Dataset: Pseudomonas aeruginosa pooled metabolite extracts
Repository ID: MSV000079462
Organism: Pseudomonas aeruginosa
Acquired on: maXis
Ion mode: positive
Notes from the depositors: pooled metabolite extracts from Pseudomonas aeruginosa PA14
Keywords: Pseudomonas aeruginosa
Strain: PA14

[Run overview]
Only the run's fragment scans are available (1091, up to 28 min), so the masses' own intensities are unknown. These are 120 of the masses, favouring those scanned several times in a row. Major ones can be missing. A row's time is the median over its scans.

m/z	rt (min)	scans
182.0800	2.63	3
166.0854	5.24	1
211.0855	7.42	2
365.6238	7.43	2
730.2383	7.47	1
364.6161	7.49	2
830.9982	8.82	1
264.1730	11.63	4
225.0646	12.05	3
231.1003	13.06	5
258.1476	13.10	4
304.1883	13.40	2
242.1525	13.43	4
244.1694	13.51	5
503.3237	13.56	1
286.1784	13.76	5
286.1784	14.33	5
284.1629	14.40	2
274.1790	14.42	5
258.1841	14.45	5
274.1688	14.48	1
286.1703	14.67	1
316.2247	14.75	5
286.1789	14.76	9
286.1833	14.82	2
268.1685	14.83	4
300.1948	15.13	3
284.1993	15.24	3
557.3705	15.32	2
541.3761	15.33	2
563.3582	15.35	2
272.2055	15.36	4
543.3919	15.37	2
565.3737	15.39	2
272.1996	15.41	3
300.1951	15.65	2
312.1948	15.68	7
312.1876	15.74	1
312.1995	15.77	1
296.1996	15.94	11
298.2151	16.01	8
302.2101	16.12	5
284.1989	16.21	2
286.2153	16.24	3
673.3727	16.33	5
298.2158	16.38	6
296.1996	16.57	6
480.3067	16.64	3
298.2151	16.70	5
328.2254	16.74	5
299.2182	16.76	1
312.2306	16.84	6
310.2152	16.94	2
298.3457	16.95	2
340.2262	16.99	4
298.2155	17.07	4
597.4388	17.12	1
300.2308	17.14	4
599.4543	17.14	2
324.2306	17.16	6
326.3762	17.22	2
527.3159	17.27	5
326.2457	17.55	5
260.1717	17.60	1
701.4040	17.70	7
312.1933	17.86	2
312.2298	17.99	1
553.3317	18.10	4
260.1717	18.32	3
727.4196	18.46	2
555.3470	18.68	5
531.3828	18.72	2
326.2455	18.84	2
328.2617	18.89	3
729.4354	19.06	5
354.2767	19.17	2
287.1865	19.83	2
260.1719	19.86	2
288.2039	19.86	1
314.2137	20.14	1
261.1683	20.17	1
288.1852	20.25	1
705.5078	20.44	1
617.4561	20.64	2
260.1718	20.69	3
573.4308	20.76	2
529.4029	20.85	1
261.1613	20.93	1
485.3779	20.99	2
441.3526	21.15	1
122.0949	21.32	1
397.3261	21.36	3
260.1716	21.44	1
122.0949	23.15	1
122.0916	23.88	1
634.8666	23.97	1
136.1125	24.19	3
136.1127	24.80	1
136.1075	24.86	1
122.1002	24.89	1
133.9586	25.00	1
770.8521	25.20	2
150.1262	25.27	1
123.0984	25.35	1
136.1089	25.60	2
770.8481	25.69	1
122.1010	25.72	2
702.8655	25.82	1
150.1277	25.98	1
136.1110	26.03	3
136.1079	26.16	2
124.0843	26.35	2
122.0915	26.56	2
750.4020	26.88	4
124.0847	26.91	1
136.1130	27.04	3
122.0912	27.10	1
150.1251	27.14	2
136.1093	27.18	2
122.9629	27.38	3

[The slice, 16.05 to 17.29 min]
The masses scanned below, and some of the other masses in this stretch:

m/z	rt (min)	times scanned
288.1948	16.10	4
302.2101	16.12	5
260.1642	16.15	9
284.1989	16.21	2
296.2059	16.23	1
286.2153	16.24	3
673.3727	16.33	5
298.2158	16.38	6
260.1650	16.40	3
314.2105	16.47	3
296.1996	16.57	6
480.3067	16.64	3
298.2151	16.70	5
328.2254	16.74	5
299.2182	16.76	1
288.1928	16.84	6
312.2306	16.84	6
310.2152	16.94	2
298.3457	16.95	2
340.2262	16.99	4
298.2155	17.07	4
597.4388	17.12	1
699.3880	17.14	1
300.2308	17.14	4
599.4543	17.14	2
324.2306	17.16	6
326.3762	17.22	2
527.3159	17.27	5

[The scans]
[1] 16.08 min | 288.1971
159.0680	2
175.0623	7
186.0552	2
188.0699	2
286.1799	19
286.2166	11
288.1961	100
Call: Best ion formula, uncertain: C18H26NO2+.

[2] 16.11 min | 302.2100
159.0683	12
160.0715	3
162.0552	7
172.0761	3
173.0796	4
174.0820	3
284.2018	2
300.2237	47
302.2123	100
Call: C19H28NO2+; most likely C19H27NO2 as [M+H]+. No structure assigned.

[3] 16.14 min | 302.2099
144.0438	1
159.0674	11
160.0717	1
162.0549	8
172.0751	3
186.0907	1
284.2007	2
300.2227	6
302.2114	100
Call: C19H28NO2+; most likely C19H27NO2 as [M+H]+. No structure assigned. Confidence 0.99. Likely class: Quinolines and derivatives.
Peak formulas, by exact mass: 302.2114: precursor; 284.2007: C19H26NO+ (H2O lost); 186.0907: C12H12NO+; 172.0751: C11H10NO+; 162.0549: C9H8NO2+; 159.0674: C10H9NO+•; 144.0438: C9H6NO+
Candidates for C19H27NO2 [M+H]+, with the chance of each: CCCCCCCCCCc1cc(O)c2ccccc2[n+]1[O-] (in silico), p=0.13; 2-(10-hydroxydecyl)-1H-quinolin-4-one, O=c1cc(CCCCCCCCCCO)[nH]c2ccccc12, p=0.04; other, p=0.83

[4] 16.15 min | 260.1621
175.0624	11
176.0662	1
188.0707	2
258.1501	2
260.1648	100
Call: C16H22NO2+; most likely C16H21NO2 as [M+H]+. No structure assigned. Confidence 0.92. Likely class: Quinolines and derivatives.
Peak formulas, by exact mass: 260.1648: precursor; 188.0707: C11H10NO2+ (C5H12 lost); 175.0624: C10H9NO2+•
Candidates for C16H21NO2 [M+H]+, with the chance of each: 2-heptyl-3-hydroxy-4(1H)-Quinolone, CCCCCCCc1nc2ccccc2c(O)c1O, p=0.46; other, p=0.54

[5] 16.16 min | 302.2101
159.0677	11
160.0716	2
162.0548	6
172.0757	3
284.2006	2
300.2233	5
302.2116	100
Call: C19H28NO2+; most likely C19H27NO2 as [M+H]+. No structure assigned. Confidence 0.99. Likely class: Quinolines and derivatives.
Peak formulas, by exact mass: 302.2116: precursor; 284.2006: C19H26NO+ (H2O lost); 172.0757: C11H10NO+; 162.0548: C9H8NO2+; 159.0677: C10H9NO+•
Candidates for C19H27NO2 [M+H]+, with the chance of each: CCCCCCCCCCc1cc(O)c2ccccc2[n+]1[O-] (in silico), p=0.13; 2-(10-hydroxydecyl)-1H-quinolin-4-one, O=c1cc(CCCCCCCCCCO)[nH]c2ccccc12, p=0.04; other, p=0.83

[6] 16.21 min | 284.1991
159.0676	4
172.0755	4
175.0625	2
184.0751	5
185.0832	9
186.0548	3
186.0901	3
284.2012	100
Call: The ion is best explained as C19H26NO+.
Peak formulas, by exact mass: 284.2012: precursor; 186.0901: C12H12NO+ (C7H14 lost); 185.0832: C12H11NO+•; 184.0751: C12H10NO+; 172.0755: C11H10NO+; 159.0676: C10H9NO+•

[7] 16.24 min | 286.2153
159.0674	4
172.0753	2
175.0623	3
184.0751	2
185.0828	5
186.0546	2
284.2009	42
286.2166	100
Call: Composition C19H28NO+; not identified further.

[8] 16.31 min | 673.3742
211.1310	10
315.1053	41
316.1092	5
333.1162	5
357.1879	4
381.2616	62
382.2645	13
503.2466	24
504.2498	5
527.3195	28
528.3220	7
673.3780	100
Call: [M+Na]+ of C32H58O13; a weak lead is Rha-Rha-C10-C10, CCCCCCCC(CC(=O)O)OC(=O)CC(CCCCCCC)OC1OC(C)C(O)C(O)C1OC1OC(C)C(O)C(O)C1O or something close to it. Confidence 0.67. Likely class: Fatty Acyls.
Peak formulas, by exact mass: 673.3780: precursor; 527.3195: C26H48NaO9+; 357.1879: C16H30NaO7+; 211.1310: C10H20NaO3+

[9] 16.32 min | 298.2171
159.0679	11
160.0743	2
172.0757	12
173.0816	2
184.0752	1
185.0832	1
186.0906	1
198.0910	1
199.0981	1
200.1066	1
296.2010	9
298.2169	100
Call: C20H27NO, [M+H]+: c1c(CC=CCCCCCCCC)[nH]c2ccccc2c1=O or an isomer (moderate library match). The spectrum does not place double bonds or branches.
Peak formulas, by exact mass: 298.2169: precursor; 200.1066: C13H14NO+ (C7H14 lost); 198.0910: C13H12NO+; 186.0906: C12H12NO+; 184.0752: C12H10NO+; 172.0757: C11H10NO+; 159.0679: C10H9NO+•

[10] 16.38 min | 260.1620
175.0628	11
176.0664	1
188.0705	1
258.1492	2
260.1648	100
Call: C16H22NO2+; most likely C16H21NO2 as [M+H]+. No structure assigned. Confidence 0.92. Likely class: Quinolines and derivatives.
Peak formulas, by exact mass: 260.1648: precursor; 188.0705: C11H10NO2+ (C5H12 lost); 175.0628: C10H9NO2+•
Candidates for C16H21NO2 [M+H]+, with the chance of each: 2-heptyl-3-hydroxy-4(1H)-Quinolone, CCCCCCCc1nc2ccccc2c(O)c1O, p=0.39; other, p=0.61

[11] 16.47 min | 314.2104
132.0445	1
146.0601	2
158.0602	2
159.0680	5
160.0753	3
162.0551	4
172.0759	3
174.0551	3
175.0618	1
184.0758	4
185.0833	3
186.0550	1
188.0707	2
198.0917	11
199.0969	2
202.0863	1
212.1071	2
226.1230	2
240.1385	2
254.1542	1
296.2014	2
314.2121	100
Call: Formula only (level 4): C20H27NO2, [M+H]+.
Peak formulas, by exact mass: 314.2121: precursor; 296.2014: C20H26NO+ (H2O lost); 254.1542: C17H20NO+ (C3H8O lost); 240.1385: C16H18NO+ (C4H10O lost); 226.1230: C15H16NO+ (C5H12O lost); 212.1071: C14H14NO+; 202.0863: C12H12NO2+; 198.0917: C13H12NO+; 188.0707: C11H10NO2+; 186.0550: C11H8NO2+; 185.0833: C12H11NO+•; 184.0758: C12H10NO+; 174.0551: C10H8NO2+; 172.0759: C11H10NO+; 162.0551: C9H8NO2+; 160.0753: C10H10NO+; 159.0680: C10H9NO+•; 158.0602: C10H8NO+; 146.0601: C9H8NO+; 132.0445: C8H6NO+

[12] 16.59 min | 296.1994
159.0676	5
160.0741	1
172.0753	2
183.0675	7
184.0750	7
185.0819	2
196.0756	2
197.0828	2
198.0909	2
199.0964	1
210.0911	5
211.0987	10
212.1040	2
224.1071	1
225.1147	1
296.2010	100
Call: The ion is best explained as C20H26NO+.
Peak formulas, by exact mass: 296.2010: precursor; 224.1071: C15H14NO+ (C5H12 lost); 211.0987: C14H13NO+•; 210.0911: C14H12NO+ (C6H14 lost); 198.0909: C13H12NO+ (C7H14 lost); 197.0828: C13H11NO+•; 196.0756: C13H10NO+; 184.0750: C12H10NO+; 183.0675: C12H9NO+•; 172.0753: C11H10NO+; 159.0676: C10H9NO+•

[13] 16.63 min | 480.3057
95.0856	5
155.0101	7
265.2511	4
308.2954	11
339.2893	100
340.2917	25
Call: lysophosphatidylethanolamine; LPE 18:1; C23H46NO7P; [M+H]+.
Peak formulas, by exact mass: 339.2893: C21H39O3+; 308.2954: C20H38NO+; 265.2511: C18H33O+; 155.0101: C3H8O5P+; 95.0856: C7H11+

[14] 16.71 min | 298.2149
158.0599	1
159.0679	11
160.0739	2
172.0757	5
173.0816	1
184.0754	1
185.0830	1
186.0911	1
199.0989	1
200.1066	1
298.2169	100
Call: Level 3: C20H27NO | [M+H]+ | CCCCCCCCC=CCc1cc(=O)c2ccccc2[nH]1 or isomer Branching and double-bond position are not determined by this spectrum.
Peak formulas, by exact mass: 298.2169: precursor; 200.1066: C13H14NO+ (C7H14 lost); 186.0911: C12H12NO+; 184.0754: C12H10NO+; 172.0757: C11H10NO+; 159.0679: C10H9NO+•; 158.0599: C10H8NO+

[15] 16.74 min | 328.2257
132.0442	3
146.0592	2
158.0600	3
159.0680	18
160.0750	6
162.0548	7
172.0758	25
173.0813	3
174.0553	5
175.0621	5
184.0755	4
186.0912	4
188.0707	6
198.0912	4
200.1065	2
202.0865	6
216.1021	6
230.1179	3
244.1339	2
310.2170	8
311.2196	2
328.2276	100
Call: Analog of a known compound (CCCCCC=CCc1c(C)c(O)c2ccccc2[n+]1[O-]); mass difference +42.0470, +C3H6. Likely C21H29NO2, observed as [M+H]+. The link is tentative.
Peak formulas, by exact mass: 328.2276: precursor; 310.2170: C21H28NO+ (H2O lost); 244.1339: C15H18NO2+ (C6H12 lost); 230.1179: C14H16NO2+ (C7H14 lost); 216.1021: C13H14NO2+; 202.0865: C12H12NO2+; 200.1065: C13H14NO+; 198.0912: C13H12NO+; 188.0707: C11H10NO2+; 186.0912: C12H12NO+; 184.0755: C12H10NO+; 175.0621: C10H9NO2+•; 174.0553: C10H8NO2+; 172.0758: C11H10NO+; 162.0548: C9H8NO2+; 160.0750: C10H10NO+; 159.0680: C10H9NO+•; 158.0600: C10H8NO+; 146.0592: C9H8NO+; 132.0442: C8H6NO+

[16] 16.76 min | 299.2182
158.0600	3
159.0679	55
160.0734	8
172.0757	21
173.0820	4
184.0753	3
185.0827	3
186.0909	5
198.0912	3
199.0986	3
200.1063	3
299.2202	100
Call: [M+H]+ of C20H27NO; a weak lead is CCCCCCCCC=CCc1cc(=O)c2ccccc2[nH]1 or something close to it. Confidence 0.62. Likely class: Quinolines and derivatives. The selected precursor is its M+1 isotope peak.

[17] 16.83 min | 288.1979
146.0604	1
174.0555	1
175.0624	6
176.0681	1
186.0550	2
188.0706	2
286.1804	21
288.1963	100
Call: Likely calcium adduct ion: CaC17H30N+. Confidence 0.56.

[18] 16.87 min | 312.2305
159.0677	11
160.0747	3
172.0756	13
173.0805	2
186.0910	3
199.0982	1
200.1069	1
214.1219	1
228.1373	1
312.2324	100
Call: C21H30NO+; most likely C21H29NO as [M+H]+. No structure assigned. Confidence 0.96. Likely class: Quinolines and derivatives.
Peak formulas, by exact mass: 312.2324: precursor; 228.1373: C15H18NO+ (C6H12 lost); 214.1219: C14H16NO+ (C7H14 lost); 200.1069: C13H14NO+; 186.0910: C12H12NO+; 172.0756: C11H10NO+; 160.0747: C10H10NO+; 159.0677: C10H9NO+•
Candidates for C21H29NO [M+H]+, with the chance of each: 2-(3'-(2'-hexylcyclopropyl)propyl)-4-hydroxyquinoline, CCCCCCC1CC1CCCc1cc(=O)c2ccccc2[nH]1, p=0.08; CCCCCCCCCC=CCc1cc(=O)c2ccccc2[nH]1 (in silico), p=0.07; other, p=0.85

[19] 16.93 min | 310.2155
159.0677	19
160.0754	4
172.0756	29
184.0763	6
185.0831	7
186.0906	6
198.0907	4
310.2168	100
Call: C21H28NO+; most likely C21H27NO as [M+H]+. No structure assigned. Confidence 0.82. Likely class: Quinolines and derivatives.
Peak formulas, by exact mass: 310.2168: precursor; 198.0907: C13H12NO+; 186.0906: C12H12NO+; 185.0831: C12H11NO+•; 184.0763: C12H10NO+; 172.0756: C11H10NO+; 160.0754: C10H10NO+; 159.0677: C10H9NO+•
Candidates for C21H27NO [M+H]+, with the chance of each: CCCCCC=CCC=CCCc1cc(=O)c2ccccc2[nH]1 (in silico), p=0.12; 1-methyl-2-undeca-1,5-dienylquinolin-4-one, CCCCCC=CCCC=Cc1cc(=O)c2ccccc2n1C, p=0.03; other, p=0.85

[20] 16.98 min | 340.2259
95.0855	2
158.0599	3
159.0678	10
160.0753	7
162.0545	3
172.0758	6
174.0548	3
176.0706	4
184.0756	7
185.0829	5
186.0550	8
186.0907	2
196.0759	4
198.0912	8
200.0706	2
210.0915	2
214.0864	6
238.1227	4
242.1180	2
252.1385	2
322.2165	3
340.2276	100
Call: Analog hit: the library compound | CCCCCC=CCc1c(C)c(O)c2ccccc2[n+]1[O-] | [M+H]+ | delta +54.0470 | +C4H6. Likely C22H29NO2, observed as [M+H]+. The scaffold is a hypothesis.
Peak formulas, by exact mass: 340.2276: precursor; 322.2165: C22H28NO+ (H2O lost); 252.1385: C17H18NO+ (C5H12O lost); 242.1180: C15H16NO2+ (C7H14 lost); 238.1227: C16H16NO+; 210.0915: C14H12NO+; 198.0912: C13H12NO+; 196.0759: C13H10NO+; 186.0907: C12H12NO+; 186.0550: C11H8NO2+; 185.0829: C12H11NO+•; 184.0756: C12H10NO+; 176.0706: C10H10NO2+; 174.0548: C10H8NO2+; 172.0758: C11H10NO+; 162.0545: C9H8NO2+; 160.0753: C10H10NO+; 159.0678: C10H9NO+•; 158.0599: C10H8NO+

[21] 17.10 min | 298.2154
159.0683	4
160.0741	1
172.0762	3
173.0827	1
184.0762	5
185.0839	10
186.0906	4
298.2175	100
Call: Level 4: C20H28NO+.
Peak formulas, by exact mass: 298.2175: precursor; 186.0906: C12H12NO+; 185.0839: C12H11NO+•; 184.0762: C12H10NO+; 172.0762: C11H10NO+; 159.0683: C10H9NO+•

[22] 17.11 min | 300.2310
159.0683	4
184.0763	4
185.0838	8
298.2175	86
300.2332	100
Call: Composition C20H30NO+; not identified further.

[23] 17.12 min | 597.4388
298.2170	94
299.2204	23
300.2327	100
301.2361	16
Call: Best ion formula, uncertain: C40H57N2O2+. Confidence 0.82. Likely class: Steroids and steroid derivatives.
Peak formulas, by exact mass: 300.2327: C20H30NO+; 298.2170: C20H28NO+

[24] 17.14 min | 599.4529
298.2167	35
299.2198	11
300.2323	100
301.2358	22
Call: Best ion formula, uncertain: C40H59N2O2+. Confidence 0.78.
Peak formulas, by exact mass: 300.2323: C20H30NO+; 298.2167: C20H28NO+

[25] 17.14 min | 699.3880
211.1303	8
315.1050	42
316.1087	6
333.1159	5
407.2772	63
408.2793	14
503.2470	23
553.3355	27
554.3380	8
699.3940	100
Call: C34H60NaO13+; most likely C34H60O13 as [M+Na]+. No structure assigned. Confidence 0.99. Likely class: Fatty Acyls.
Peak formulas, by exact mass: 699.3940: precursor; 553.3355: C28H50NaO9+; 211.1303: C10H20NaO3+
Candidates for C34H60O13 [M+Na]+, with the chance of each: CCCCCCCC=CC(CC(=O)O)OC(=O)CC(CCCCCCC)OC1OC(C)C(O)C(O)C1OC1OC(C)C(O)C(O)C1O (in silico), p=0.12; other, p=0.88

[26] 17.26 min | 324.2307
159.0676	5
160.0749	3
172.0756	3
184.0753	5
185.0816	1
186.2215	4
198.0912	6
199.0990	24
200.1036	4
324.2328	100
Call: Composition C22H30NO+; not identified further. Confidence 1.00. Likely class: Quinolines and derivatives.
Peak formulas, by exact mass: 324.2328: precursor; 199.0990: C13H13NO+•; 198.0912: C13H12NO+; 184.0753: C12H10NO+; 172.0756: C11H10NO+; 160.0749: C10H10NO+; 159.0676: C10H9NO+•

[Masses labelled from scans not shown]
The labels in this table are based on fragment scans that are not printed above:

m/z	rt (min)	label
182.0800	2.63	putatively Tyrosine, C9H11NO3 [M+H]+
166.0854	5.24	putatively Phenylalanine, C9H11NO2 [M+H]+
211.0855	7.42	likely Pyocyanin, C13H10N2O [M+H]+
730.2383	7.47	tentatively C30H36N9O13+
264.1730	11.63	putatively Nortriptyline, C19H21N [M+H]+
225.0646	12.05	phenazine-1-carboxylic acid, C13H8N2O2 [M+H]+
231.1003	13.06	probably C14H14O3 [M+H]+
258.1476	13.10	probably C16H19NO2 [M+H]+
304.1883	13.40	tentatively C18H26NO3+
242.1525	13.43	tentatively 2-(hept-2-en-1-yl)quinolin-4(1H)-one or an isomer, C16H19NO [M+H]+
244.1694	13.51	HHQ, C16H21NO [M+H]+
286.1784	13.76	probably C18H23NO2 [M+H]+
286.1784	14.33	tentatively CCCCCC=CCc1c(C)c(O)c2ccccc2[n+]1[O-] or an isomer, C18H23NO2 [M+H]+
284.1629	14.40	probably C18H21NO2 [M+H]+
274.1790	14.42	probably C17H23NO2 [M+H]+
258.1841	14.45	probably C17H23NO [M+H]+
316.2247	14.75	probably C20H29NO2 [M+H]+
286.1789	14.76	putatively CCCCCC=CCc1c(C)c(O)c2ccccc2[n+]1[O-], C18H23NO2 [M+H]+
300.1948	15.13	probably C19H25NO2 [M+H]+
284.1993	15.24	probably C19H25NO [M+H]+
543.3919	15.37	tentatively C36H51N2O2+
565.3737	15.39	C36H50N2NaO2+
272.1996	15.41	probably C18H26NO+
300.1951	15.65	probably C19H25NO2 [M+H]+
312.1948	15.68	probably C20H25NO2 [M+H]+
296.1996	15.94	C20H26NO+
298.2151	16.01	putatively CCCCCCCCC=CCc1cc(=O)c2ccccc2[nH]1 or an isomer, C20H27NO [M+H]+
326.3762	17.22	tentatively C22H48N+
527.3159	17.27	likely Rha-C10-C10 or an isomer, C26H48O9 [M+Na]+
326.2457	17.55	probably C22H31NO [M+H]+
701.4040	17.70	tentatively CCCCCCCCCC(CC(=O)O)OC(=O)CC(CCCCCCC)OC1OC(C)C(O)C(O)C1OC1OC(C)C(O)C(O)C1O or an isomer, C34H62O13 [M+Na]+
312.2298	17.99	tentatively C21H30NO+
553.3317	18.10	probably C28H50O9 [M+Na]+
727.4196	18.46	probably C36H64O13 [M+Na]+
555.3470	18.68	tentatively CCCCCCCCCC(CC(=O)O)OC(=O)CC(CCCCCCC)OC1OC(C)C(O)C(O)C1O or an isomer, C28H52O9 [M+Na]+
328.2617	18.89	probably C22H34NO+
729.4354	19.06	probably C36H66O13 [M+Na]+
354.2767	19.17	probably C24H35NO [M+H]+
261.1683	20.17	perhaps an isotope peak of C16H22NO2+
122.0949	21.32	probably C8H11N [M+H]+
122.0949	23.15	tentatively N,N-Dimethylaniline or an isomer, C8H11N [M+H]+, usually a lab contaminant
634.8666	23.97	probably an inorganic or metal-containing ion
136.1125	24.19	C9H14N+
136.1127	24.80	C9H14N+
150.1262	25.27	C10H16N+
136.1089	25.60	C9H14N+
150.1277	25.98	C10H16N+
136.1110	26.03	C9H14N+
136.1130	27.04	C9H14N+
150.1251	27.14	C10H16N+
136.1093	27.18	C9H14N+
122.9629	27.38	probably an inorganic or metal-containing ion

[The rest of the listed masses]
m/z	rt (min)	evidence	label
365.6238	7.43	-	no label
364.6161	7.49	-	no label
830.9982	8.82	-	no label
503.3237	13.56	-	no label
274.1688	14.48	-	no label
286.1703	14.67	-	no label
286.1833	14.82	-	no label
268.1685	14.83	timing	probably [M+H-H2O]+ of the molecule that gives 286.1789 (putatively CCCCCC=CCc1c(C)c(O)c2ccccc2[n+]1[O-])
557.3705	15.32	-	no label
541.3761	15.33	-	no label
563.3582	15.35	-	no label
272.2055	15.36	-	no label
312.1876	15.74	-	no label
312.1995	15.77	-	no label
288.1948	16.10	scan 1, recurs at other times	tentatively C18H26NO2+ (perhaps background, or a peak's tail)
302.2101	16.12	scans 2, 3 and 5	probably C19H27NO2 [M+H]+
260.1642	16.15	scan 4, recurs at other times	probably C16H21NO2 [M+H]+ (perhaps background, or a peak's tail)
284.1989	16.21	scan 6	C19H26NO+
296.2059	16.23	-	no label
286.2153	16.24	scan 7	probably C19H28NO+
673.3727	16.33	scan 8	tentatively Rha-Rha-C10-C10 or an isomer, C32H58O13 [M+Na]+
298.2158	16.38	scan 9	tentatively CCCCCCCCC=CCc1cc(=O)c2ccccc2[nH]1 or an isomer, C20H27NO [M+H]+
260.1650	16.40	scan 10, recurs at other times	probably C16H21NO2 [M+H]+ (perhaps background, or a peak's tail)
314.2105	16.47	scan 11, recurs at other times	probably C20H27NO2 [M+H]+ (perhaps background, or a peak's tail)
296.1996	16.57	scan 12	C20H26NO+
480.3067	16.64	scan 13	LPE 18:1, C23H46NO7P [M+H]+
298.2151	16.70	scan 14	tentatively CCCCCCCCC=CCc1cc(=O)c2ccccc2[nH]1 or an isomer, C20H27NO [M+H]+
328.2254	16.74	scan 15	probably C21H29NO2 [M+H]+
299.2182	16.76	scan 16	perhaps an isotope peak of C20H28NO+
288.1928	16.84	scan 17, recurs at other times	probably a calcium adduct ion (perhaps background, or a peak's tail)
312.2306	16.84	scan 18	probably C21H29NO [M+H]+
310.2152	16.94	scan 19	probably C21H27NO [M+H]+
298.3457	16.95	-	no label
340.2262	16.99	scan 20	probably C22H29NO2 [M+H]+
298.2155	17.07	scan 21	C20H28NO+
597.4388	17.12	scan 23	tentatively C40H57N2O2+
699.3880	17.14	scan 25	probably C34H60O13 [M+Na]+
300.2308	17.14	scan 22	probably C20H30NO+
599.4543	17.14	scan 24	tentatively C40H59N2O2+
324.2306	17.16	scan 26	C22H30NO+
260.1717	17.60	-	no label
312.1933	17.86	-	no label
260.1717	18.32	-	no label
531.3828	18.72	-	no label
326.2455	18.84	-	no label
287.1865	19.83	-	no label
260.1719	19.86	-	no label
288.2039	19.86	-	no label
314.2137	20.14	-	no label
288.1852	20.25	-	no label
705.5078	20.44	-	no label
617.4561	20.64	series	probably a PEG-type polymer or detergent, one of a series with steps of C2H4O
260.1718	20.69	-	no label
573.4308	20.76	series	probably a PEG-type polymer or detergent, one of a series with steps of C2H4O
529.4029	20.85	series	probably a PEG-type polymer or detergent, one of a series with steps of C2H4O
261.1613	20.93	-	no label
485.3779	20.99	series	probably a PEG-type polymer or detergent, one of a series with steps of C2H4O
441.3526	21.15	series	probably a PEG-type polymer or detergent, one of a series with steps of C2H4O
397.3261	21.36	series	probably a PEG-type polymer or detergent, one of a series with steps of C2H4O
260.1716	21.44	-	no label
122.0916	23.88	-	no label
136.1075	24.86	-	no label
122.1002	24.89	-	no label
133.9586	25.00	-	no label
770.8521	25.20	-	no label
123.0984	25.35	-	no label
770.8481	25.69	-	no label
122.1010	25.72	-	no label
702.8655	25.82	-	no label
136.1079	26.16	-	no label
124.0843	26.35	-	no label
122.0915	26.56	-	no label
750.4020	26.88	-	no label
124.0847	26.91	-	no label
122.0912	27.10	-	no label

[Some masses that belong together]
- At 14.76 min, 2 masses probably come from one molecule, putatively CCCCCC=CCc1c(C)c(O)c2ccccc2[n+]1[O-] (C18H23NO2): 286.1789 [M+H]+ and 268.1685 [M+H-H2O]+.